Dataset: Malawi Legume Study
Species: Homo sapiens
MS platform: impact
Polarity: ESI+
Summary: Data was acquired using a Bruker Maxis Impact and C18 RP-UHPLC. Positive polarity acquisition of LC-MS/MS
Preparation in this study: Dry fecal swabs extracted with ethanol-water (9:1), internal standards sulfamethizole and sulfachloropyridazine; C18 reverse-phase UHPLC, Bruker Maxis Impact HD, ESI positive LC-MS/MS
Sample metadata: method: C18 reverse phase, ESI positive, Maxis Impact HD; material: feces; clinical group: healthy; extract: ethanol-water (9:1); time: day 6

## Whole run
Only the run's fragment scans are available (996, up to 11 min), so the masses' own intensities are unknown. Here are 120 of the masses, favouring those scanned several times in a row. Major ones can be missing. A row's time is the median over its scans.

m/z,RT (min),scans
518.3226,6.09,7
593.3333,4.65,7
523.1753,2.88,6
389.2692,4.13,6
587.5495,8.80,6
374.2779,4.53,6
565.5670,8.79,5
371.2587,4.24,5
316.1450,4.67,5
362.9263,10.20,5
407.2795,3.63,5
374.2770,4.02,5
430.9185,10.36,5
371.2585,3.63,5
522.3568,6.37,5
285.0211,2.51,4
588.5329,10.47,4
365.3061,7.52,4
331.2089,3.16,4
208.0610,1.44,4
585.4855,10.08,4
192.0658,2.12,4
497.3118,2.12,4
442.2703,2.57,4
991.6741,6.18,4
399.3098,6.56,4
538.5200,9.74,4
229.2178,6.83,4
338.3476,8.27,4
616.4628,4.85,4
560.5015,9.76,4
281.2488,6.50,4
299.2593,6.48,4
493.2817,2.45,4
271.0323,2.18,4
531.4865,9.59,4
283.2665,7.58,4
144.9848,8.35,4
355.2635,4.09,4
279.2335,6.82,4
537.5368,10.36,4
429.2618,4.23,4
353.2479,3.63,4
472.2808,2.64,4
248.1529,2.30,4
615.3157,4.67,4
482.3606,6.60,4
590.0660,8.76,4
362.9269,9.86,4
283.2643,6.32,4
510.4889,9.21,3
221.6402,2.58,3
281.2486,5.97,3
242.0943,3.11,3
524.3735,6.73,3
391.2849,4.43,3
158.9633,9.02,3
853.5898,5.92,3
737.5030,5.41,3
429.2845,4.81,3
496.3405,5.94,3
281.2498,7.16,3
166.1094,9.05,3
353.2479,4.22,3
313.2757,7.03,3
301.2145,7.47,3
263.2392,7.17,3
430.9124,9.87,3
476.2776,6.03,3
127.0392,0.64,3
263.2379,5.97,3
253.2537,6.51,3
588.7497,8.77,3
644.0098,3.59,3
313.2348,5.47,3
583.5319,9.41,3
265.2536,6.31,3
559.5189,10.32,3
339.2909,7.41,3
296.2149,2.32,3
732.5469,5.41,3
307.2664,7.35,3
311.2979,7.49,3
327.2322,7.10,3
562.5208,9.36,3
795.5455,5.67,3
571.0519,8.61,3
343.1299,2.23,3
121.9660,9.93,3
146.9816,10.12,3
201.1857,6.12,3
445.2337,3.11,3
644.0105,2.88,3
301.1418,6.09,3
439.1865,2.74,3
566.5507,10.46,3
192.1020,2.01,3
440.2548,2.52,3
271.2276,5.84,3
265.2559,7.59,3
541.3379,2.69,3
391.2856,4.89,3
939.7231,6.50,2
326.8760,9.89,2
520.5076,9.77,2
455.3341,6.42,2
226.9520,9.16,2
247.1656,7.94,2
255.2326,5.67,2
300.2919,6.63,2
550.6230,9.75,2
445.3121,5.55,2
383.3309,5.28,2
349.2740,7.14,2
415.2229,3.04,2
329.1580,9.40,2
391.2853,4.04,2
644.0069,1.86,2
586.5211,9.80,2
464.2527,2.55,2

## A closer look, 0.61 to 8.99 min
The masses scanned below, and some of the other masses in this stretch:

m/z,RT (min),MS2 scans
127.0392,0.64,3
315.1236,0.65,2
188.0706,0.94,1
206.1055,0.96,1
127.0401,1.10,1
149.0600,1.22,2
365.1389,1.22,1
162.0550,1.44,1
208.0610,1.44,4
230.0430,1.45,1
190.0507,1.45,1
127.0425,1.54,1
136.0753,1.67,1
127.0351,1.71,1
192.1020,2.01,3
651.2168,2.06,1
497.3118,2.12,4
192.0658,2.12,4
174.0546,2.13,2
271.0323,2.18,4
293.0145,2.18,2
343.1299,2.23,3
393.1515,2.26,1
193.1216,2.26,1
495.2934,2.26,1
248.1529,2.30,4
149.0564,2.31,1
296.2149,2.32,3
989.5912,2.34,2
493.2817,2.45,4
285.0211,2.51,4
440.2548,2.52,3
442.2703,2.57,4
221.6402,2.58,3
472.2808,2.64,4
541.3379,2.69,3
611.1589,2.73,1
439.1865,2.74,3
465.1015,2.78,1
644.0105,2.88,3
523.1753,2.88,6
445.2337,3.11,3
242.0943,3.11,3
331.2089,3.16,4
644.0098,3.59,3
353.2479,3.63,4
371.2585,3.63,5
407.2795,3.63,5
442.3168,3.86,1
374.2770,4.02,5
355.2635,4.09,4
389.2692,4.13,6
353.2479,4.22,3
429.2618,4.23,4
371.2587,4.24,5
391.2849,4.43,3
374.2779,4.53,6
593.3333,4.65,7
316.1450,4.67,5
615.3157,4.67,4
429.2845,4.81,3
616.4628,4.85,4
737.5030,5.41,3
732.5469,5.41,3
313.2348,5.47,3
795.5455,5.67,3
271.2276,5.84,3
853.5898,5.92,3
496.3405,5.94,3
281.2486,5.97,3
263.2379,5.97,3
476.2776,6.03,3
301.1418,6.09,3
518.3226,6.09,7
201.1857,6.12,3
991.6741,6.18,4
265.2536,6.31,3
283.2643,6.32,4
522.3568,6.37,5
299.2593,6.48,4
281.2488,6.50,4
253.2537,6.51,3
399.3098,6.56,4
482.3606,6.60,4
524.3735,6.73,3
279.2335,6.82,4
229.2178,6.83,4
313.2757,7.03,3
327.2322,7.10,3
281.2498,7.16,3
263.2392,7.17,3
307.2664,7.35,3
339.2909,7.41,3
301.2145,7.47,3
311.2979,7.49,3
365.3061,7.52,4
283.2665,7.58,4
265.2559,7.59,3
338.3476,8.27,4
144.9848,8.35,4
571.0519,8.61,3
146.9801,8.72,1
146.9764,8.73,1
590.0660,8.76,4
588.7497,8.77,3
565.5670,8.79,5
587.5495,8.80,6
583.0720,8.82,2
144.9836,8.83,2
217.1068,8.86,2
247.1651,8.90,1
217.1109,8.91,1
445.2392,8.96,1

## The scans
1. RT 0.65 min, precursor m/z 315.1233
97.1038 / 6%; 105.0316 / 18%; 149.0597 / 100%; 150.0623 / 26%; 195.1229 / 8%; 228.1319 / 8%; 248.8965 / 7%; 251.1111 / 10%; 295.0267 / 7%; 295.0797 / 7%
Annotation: [M+H]+ of C18H18O5; a weak lead is Diethylene glycol dibenzoate, O=C(OCCOCCOC(=O)c1ccccc1)c1ccccc1 or something close to it.
Peak formulas, by exact mass: 149.0597 = C9H9O2+
Chance of each structure for C18H18O5 [M+H]+: Diethylene glycol dibenzoate, O=C(OCCOCCOC(=O)c1ccccc1)c1ccccc1, p=0.47 | other, p=0.53

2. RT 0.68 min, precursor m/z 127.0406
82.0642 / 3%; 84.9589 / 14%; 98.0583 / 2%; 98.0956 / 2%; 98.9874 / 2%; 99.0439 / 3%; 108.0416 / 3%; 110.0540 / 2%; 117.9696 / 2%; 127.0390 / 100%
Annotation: Best ion formula, uncertain: C6H7O3+. This scan alone may not settle the call.

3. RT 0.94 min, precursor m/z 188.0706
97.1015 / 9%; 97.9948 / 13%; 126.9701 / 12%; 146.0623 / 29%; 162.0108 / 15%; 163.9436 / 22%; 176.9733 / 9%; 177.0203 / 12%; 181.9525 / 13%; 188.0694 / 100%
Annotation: The ion is C11H10NO2+. This scan alone may not settle the call. Much of the strong signal is not assigned to this ion.

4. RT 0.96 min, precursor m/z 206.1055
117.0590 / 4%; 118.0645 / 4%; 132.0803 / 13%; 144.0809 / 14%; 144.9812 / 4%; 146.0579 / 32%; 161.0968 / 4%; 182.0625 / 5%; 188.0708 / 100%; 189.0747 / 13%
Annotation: Unknown.

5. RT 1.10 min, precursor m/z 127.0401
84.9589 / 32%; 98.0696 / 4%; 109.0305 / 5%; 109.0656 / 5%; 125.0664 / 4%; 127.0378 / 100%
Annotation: Best ion formula, uncertain: C6H7O3+. This scan alone may not settle the call.

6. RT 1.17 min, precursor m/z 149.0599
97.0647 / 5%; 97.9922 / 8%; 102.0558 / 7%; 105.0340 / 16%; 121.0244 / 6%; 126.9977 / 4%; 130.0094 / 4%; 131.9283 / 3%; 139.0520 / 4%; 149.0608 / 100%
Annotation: Best ion formula, uncertain: C9H9O2+.

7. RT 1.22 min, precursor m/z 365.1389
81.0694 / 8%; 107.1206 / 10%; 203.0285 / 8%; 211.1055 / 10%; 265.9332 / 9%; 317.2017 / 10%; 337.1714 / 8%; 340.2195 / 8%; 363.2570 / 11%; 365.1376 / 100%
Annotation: Best ion formula, uncertain: C20H22NaO5+. Another ion of the same compound would help confirm this.

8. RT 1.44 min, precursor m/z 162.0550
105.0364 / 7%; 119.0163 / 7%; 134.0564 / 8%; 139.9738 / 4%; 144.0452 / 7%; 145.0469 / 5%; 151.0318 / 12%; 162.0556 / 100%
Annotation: Best ion formula, uncertain: C9H8NO2+. May be an in-source fragment.

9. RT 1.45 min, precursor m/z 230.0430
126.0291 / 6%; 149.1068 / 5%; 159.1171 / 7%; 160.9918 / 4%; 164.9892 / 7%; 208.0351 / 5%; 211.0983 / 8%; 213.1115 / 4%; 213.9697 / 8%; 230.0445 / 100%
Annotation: Best ion formula, uncertain: C10H9NNaO4+. Another ion of the same compound would help confirm this.

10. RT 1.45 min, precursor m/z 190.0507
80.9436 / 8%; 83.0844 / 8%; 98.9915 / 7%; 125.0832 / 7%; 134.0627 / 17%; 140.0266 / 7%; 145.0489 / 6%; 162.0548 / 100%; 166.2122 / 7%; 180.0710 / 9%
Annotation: C10H8NO3+; most likely C10H7NO3 as [M+H]+. No structure assigned. This scan alone may not settle the call.
Peak formulas, by exact mass: 162.0548 = C9H8NO2+ (CO lost)
Chance of each structure for C10H7NO3 [M+H]+: Kynurenic acid, O=C(O)c1cc(=O)c2ccccc2[nH]1, p=0.12 | other, p=0.88

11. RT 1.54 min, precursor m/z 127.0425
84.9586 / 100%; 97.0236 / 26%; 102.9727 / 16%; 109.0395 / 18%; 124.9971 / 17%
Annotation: Likely inorganic or metal-containing ion. This scan alone may not settle the call.

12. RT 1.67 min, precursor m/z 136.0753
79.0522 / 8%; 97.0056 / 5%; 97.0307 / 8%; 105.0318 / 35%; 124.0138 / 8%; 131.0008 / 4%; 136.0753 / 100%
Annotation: Best ion formula, uncertain: C8H10NO+.

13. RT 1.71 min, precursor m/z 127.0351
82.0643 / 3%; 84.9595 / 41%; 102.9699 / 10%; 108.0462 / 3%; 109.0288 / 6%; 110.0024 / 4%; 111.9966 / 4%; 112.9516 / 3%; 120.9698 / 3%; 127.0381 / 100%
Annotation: Likely inorganic or metal-containing ion. This scan alone may not settle the call.

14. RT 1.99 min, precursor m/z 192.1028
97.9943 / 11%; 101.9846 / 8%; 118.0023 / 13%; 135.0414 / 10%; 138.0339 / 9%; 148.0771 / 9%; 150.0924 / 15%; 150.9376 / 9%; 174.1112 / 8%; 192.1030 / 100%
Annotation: The ion is C11H14NO2+. This scan alone may not settle the call.

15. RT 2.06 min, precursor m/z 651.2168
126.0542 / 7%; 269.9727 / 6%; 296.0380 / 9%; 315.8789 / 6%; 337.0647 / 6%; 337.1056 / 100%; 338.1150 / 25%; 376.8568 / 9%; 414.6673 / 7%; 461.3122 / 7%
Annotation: Likely Diethylene glycol dibenzoate, O=C(OCCOCCOC(=O)c1ccccc1)c1ccccc1 (C18H18O5, [2M+Na]+). Another ion of the same compound would help confirm this.

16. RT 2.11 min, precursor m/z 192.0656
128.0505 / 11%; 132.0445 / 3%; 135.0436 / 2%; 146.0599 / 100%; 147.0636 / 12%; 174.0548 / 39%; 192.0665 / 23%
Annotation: Likely (2-oxo-2,3-dihydro-1H-indol-3-yl)acetic acid, O=C(O)CC1C(O)=Nc2ccccc21 (C10H9NO3, [M+H]+). Class: Indoles and derivatives.
Peak formulas, by exact mass: 128.0505 = C9H6N+ (CH2O2 + H2O lost) | 146.0599 = C9H8NO+ (CH2O2 lost) | 174.0548 = C10H8NO2+ (H2O lost) | 192.0665 = C10H10NO3+ (precursor)
Chance of each structure for C10H9NO3 [M+H]+: (2-oxo-2,3-dihydro-1H-indol-3-yl)acetic acid, O=C(O)CC1C(O)=Nc2ccccc21, p=0.78 | 4-hydroxy-1,2-dihydroquinoline-2-carboxylic acid, O=C(O)C1C=C(O)c2ccccc2N1, p=0.03 | other, p=0.19

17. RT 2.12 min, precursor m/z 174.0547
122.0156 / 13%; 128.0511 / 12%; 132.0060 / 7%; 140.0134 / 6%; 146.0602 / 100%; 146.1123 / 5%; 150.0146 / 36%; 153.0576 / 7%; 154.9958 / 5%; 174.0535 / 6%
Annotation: Elutes with scan 16, and the two masses fit one molecule, C10H9NO3, as [M+H]+ there and [M+H-H2O]+ here. The ion is then C10H8NO2+.
Peak formulas, by exact mass: 128.0511 = C9H6N+ (CH2O2 lost) | 146.0602 = C9H8NO+ (CO lost) | 174.0535 = C10H8NO2+ (precursor)
Chance of each structure: (2-oxo-2,3-dihydro-1H-indol-3-yl)acetic acid, O=C(O)CC1C(O)=Nc2ccccc21 as [M+H-H2O]+, p=0.08 | N-Phenylmaleimide, O=C1C=CC(=O)N1c1ccccc1 as [M+H]+, p=0.03 | other, p=0.89

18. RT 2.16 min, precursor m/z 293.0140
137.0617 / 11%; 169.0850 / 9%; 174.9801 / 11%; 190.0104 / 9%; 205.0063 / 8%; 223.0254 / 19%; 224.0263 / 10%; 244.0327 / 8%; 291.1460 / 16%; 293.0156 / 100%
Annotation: Best ion formula, uncertain: C9H10N4NaO2S2+. This scan alone may not settle the call.

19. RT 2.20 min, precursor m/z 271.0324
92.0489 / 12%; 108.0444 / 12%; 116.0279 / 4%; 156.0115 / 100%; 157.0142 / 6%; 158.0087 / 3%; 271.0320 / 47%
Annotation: Neutral formula C9H10N4O2S2 ([M+H]+); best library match sulfamethizole, SMILES Cc1nnc(NS(=O)(=O)c2ccc(N)cc2)s1. Belongs to Benzene and substituted derivatives.
Peak formulas, by exact mass: 92.0489 = C6H6N+ (piece *c1ccc(N)cc1) | 108.0444 = C6H6NO+ | 116.0279 = C3H6N3S+ | 156.0115 = C6H6NO2S+ (piece *S(=O)(=O)c1ccc(N)cc1) | 158.0087 = C6H8NS2+ | 271.0320 = C9H11N4O2S2+ (precursor)

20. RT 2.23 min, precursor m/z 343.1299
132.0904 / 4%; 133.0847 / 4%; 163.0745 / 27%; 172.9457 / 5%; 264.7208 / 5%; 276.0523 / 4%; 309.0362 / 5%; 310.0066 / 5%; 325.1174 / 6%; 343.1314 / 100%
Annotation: Best ion formula, uncertain: C18H19N2O5+. This scan alone may not settle the call.

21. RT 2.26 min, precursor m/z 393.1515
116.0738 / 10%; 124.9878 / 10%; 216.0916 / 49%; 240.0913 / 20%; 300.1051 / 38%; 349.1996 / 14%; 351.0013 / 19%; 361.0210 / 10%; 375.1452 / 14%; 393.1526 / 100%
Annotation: Best ion formula, uncertain: C16H21N6O6+. This scan alone may not settle the call.

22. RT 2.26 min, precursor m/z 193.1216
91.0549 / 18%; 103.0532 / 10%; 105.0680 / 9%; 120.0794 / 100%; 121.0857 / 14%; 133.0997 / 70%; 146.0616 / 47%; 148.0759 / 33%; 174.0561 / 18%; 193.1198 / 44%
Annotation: Losses from the precursor: C2H4O2 to 133.0997. Fragments with one fitting formula: 91.0549 C7H7+. Often a marker: 91.0549 (benzyl or tropylium); isomers are possible.

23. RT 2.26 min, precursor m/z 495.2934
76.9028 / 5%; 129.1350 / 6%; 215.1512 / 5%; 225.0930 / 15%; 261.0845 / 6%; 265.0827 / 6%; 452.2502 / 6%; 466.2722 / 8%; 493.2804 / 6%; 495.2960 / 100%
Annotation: Best ion formula, uncertain: C28H39N4O4+. This scan alone may not settle the call.

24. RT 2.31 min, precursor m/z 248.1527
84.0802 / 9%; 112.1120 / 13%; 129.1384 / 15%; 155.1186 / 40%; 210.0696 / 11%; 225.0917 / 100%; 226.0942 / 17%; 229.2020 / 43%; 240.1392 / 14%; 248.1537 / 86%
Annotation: Fragments with one fitting formula: 129.1384 C7H17N2+, 112.1120 C7H14N+, 84.0802 C5H10N+.

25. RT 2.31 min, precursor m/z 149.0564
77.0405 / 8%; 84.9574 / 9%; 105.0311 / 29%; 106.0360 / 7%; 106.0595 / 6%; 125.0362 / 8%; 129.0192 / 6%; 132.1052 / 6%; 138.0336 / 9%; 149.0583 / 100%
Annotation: Best ion formula, uncertain: C7H10NaO2+. This scan alone may not settle the call.

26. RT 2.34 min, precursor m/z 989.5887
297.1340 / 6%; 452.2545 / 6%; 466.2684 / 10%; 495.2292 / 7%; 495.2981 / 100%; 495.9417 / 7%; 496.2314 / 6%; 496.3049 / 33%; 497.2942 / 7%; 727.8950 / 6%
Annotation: Best ion formula, uncertain: C56H77N8O8+. Another ion of the same compound would help confirm this.

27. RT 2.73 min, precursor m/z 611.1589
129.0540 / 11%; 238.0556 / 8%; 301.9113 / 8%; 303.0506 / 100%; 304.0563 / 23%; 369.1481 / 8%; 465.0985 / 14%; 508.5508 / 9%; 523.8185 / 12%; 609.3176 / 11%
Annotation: The ion is C27H31O16+. Class: Flavonoids.
Peak formulas, by exact mass: 129.0540 = C6H9O3+ | 303.0506 = C15H11O7+ | 369.1481 = C25H21O3+ | 465.0985 = C21H21O12+

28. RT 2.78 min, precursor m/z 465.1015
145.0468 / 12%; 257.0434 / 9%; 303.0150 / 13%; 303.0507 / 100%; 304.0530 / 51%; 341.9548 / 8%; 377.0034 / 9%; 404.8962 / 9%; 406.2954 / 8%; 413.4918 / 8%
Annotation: The ion is C21H21O12+. Class: Flavonoids.
Peak formulas, by exact mass: 257.0434 = C14H9O5+ | 303.0507 = C15H11O7+

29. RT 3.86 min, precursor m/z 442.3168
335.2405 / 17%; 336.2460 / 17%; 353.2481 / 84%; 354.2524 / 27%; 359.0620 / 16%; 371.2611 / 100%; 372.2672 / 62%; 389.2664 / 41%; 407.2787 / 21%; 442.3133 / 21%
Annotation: The ion is C24H44NO6+. Class: Steroids and steroid derivatives.
Peak formulas, by exact mass: 335.2405 = C17H35O6+ | 353.2481 = C24H33O2+ | 371.2611 = C24H35O3+ | 389.2664 = C24H37O4+ (2 H2O + NH3 lost) | 407.2787 = C24H39O5+ (H2O + NH3 lost) | 442.3133 = C24H44NO6+ (precursor)
Chance of each structure for C24H40O6 [M+NH4]+: CC(CCC(=O)O)C1CCC2C3C(O)CC4CCC(O)C(O)C4(C)C3CC(O)C12C, p=0.10 | 1beta-Hydroxycholic acid, CC(CCC(=O)O)C1CCC2C3C(O)CC4CC(O)CC(O)C4(C)C3CC(O)C12C, p=0.05 | CC(CCC(=O)O)C1CCC2C3C(O)CC4C(O)CC(O)CC4(C)C3CC(O)C12C, p=0.04 | CC(CCC(=O)O)C1CCC2C3C(O)CC4(O)CC(O)CCC4(C)C3CC(O)C12C, p=0.04 | 2b-Hydroxycholate, CC(CCC(=O)O)C1CCC2C3C(O)CC4CC(O)C(O)CC4(C)C3CC(O)C12C, p=0.03 | other, p=0.74

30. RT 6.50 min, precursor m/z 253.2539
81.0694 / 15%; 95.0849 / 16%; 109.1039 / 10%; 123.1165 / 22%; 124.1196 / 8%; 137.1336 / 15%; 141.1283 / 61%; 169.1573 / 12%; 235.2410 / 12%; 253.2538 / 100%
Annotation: The ion is C17H33O+.
Peak formulas, by exact mass: 81.0694 = C6H9+ | 95.0849 = C7H11+ | 123.1165 = C9H15+ | 137.1336 = C10H17+ | 141.1283 = C9H17O+ | 169.1573 = C11H21O+ (C6H12 lost) | 235.2410 = C17H31+ (H2O lost) | 253.2538 = C17H33O+ (precursor)

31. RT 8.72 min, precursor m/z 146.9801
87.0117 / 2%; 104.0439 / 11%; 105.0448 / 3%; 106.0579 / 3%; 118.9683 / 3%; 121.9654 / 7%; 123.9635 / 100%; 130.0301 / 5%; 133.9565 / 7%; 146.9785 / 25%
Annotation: Likely inorganic or metal-containing ion.

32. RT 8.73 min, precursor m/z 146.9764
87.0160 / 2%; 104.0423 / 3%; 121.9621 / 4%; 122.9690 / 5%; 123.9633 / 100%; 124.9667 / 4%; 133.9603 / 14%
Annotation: Likely inorganic or metal-containing ion.

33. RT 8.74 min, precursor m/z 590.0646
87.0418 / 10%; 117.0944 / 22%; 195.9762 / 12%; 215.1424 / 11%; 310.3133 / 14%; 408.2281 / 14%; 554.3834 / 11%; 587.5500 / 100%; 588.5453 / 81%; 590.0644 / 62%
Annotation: Likely inorganic or metal-containing ion. This scan alone may not settle the call.

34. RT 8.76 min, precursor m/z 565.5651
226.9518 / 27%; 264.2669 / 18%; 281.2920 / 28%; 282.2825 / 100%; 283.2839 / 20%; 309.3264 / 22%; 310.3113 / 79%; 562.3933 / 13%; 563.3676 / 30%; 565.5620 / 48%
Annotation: The ion is C36H73N2O2+. This scan alone may not settle the call. Much of the strong signal is not assigned to this ion.

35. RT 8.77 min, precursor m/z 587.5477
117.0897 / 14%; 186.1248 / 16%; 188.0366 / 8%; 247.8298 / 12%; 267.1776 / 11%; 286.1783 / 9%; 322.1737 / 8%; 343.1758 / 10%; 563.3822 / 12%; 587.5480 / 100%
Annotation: Best ion formula, uncertain: C36H72N2NaO2+. Another ion of the same compound would help confirm this.

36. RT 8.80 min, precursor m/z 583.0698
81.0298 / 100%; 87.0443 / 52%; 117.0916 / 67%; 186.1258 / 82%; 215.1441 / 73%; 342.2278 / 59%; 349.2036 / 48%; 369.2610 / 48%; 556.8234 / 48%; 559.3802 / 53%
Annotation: Likely inorganic or metal-containing ion. This scan alone may not settle the call.

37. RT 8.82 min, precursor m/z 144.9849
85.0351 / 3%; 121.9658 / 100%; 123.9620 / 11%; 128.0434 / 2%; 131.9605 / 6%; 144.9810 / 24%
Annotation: Best ion formula, uncertain: C5H2N2NaS+. This scan alone may not settle the call. Much of the strong signal is not assigned to this ion.

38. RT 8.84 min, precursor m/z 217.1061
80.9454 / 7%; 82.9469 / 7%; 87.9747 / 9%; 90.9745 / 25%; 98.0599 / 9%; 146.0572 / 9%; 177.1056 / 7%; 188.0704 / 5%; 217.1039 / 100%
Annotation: Likely inorganic or metal-containing ion. This scan alone may not settle the call.

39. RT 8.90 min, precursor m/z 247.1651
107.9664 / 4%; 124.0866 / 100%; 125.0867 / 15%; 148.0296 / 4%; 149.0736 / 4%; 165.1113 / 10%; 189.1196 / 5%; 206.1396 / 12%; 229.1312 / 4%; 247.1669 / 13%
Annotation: Best ion formula, uncertain: C12H19N6+. This scan alone may not settle the call.
Peak formulas, by exact mass: 124.0866 = C6H10N3+ | 206.1396 = C10H16N5+ (C2H3N lost) | 247.1669 = C12H19N6+ (precursor)

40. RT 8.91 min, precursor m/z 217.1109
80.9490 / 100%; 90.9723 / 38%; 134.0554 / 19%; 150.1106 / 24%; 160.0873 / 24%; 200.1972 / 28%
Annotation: Likely inorganic or metal-containing ion. This scan alone may not settle the call.

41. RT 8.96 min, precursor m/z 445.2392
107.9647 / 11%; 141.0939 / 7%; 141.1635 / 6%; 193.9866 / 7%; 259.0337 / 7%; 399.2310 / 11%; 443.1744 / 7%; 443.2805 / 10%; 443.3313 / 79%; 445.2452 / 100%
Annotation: Losses from the precursor: CH2O2 to 399.2310. Fragments with one fitting formula: 141.1635 C10H21+.

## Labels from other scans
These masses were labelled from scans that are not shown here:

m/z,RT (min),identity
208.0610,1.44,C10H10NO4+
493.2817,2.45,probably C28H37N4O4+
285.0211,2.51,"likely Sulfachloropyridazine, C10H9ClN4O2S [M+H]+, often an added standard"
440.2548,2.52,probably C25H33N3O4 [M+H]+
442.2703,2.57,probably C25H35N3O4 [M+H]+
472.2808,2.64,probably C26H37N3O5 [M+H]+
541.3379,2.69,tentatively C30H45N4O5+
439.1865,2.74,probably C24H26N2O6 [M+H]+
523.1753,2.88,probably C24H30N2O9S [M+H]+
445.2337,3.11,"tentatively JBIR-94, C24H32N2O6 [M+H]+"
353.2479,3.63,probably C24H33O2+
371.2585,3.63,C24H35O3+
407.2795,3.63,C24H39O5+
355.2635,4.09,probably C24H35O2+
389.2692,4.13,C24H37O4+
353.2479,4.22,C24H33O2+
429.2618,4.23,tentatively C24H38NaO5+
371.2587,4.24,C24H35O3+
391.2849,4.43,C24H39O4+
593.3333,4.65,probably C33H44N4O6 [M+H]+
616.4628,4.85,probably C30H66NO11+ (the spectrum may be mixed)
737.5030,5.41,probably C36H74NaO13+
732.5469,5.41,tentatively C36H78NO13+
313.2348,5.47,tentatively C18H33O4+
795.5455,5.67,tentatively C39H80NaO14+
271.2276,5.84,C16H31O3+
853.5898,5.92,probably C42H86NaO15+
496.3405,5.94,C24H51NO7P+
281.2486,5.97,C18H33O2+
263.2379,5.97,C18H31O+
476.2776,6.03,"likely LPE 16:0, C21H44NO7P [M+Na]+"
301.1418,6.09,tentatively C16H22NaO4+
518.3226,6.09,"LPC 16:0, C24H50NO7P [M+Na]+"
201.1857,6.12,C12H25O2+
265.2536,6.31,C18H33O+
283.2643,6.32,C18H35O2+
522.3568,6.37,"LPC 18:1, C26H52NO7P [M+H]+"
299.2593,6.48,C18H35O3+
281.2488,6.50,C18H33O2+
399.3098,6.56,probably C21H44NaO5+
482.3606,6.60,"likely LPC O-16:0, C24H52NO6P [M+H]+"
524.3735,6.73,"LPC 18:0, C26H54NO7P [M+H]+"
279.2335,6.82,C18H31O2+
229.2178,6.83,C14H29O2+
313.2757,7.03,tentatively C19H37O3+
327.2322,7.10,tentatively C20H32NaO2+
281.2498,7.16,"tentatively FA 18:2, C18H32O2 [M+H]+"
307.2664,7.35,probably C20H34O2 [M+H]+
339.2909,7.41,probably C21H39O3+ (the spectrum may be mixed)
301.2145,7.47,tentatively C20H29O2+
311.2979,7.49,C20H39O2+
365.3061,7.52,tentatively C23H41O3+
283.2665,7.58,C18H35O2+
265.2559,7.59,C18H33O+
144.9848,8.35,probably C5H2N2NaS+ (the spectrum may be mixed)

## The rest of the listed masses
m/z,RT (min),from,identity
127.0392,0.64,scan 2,tentatively C6H7O3+
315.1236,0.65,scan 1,"tentatively Diethylene glycol dibenzoate or an isomer, C18H18O5 [M+H]+, usually a lab contaminant"
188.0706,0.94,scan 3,probably C11H10NO2+ (the spectrum may be mixed)
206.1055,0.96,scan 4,unknown
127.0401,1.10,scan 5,tentatively C6H7O3+
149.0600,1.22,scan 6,tentatively C9H9O2+
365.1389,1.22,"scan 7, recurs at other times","tentatively C20H22NaO5+ (perhaps background, or a peak's tail)"
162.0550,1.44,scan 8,tentatively C9H8NO2+
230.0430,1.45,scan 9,tentatively C10H9NNaO4+
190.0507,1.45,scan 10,probably C10H7NO3 [M+H]+
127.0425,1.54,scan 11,probably an inorganic or metal-containing ion
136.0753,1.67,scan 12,tentatively C8H10NO+
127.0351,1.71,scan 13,probably an inorganic or metal-containing ion
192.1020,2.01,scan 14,probably C11H14NO2+
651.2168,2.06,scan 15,"likely Diethylene glycol dibenzoate, C18H18O5 [2M+Na]+, usually a lab contaminant"
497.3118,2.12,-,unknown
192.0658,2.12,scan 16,"likely (2-oxo-2,3-dihydro-1H-indol-3-yl)acetic acid, C10H9NO3 [M+H]+"
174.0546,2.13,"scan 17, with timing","probably [M+H-H2O]+ of the molecule that gives 192.0658 (likely (2-oxo-2,3-dihydro-1H-indol-3-yl)acetic acid)"
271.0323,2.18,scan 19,"putatively sulfamethizole, C9H10N4O2S2 [M+H]+, often an added standard"
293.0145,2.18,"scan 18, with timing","probably [M+Na]+ of the molecule that gives 271.0323 (putatively sulfamethizole), often an added standard"
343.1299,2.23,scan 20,tentatively C18H19N2O5+
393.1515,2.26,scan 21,tentatively C16H21N6O6+
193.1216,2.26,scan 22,unknown
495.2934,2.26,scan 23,tentatively C28H39N4O4+
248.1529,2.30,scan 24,unknown
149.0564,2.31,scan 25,tentatively C7H10NaO2+
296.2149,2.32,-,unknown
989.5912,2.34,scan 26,tentatively C56H77N8O8+
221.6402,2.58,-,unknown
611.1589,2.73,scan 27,C27H31O16+
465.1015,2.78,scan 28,C21H21O12+
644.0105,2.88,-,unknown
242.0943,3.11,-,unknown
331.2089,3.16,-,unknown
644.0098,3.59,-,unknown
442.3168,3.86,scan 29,C24H44NO6+
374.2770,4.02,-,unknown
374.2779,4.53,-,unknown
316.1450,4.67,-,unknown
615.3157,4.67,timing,probably [M+Na]+ of the molecule that gives 593.3333 (C33H44N4O6)
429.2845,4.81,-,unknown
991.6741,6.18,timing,probably [2M+H]+ of the molecule that gives 518.3226 (LPC 16:0)
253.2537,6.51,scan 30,C17H33O+
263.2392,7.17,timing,probably [M+H-H2O]+ of the molecule that gives 281.2498 (tentatively FA 18:2)
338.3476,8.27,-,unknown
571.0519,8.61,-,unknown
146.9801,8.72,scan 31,probably an inorganic or metal-containing ion
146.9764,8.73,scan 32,probably an inorganic or metal-containing ion
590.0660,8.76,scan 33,probably an inorganic or metal-containing ion
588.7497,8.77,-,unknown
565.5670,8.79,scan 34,probably C36H73N2O2+ (the spectrum may be mixed)
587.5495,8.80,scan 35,tentatively C36H72N2NaO2+
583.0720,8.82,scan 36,probably an inorganic or metal-containing ion
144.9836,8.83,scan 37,tentatively C5H2N2NaS+ (the spectrum may be mixed)
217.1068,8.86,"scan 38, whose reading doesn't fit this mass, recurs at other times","unknown (perhaps background, or a peak's tail)"
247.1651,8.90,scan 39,tentatively C12H19N6+
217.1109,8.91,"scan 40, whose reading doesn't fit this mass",unknown
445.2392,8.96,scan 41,unknown

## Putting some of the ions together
- At 2.12 min, 2 masses probably come from one molecule, likely (2-oxo-2,3-dihydro-1H-indol-3-yl)acetic acid (C10H9NO3): 192.0658 [M+H]+ and 174.0546 [M+H-H2O]+.
- At 2.18 min, 2 masses probably come from one molecule, putatively sulfamethizole (C9H10N4O2S2), often an added standard: 271.0323 [M+H]+ and 293.0145 [M+Na]+.
- At 4.65 min, 2 masses probably come from one molecule, C33H44N4O6: 593.3333 [M+H]+ and 615.3157 [M+Na]+.
- At 6.09 min, 2 masses probably come from one molecule, LPC 16:0 (C24H50NO7P): 518.3226 [M+Na]+ and 991.6741 [2M+H]+.
- At 7.16 min, 2 masses probably come from one molecule, tentatively FA 18:2 (C18H32O2): 281.2498 [M+H]+ and 263.2392 [M+H-H2O]+.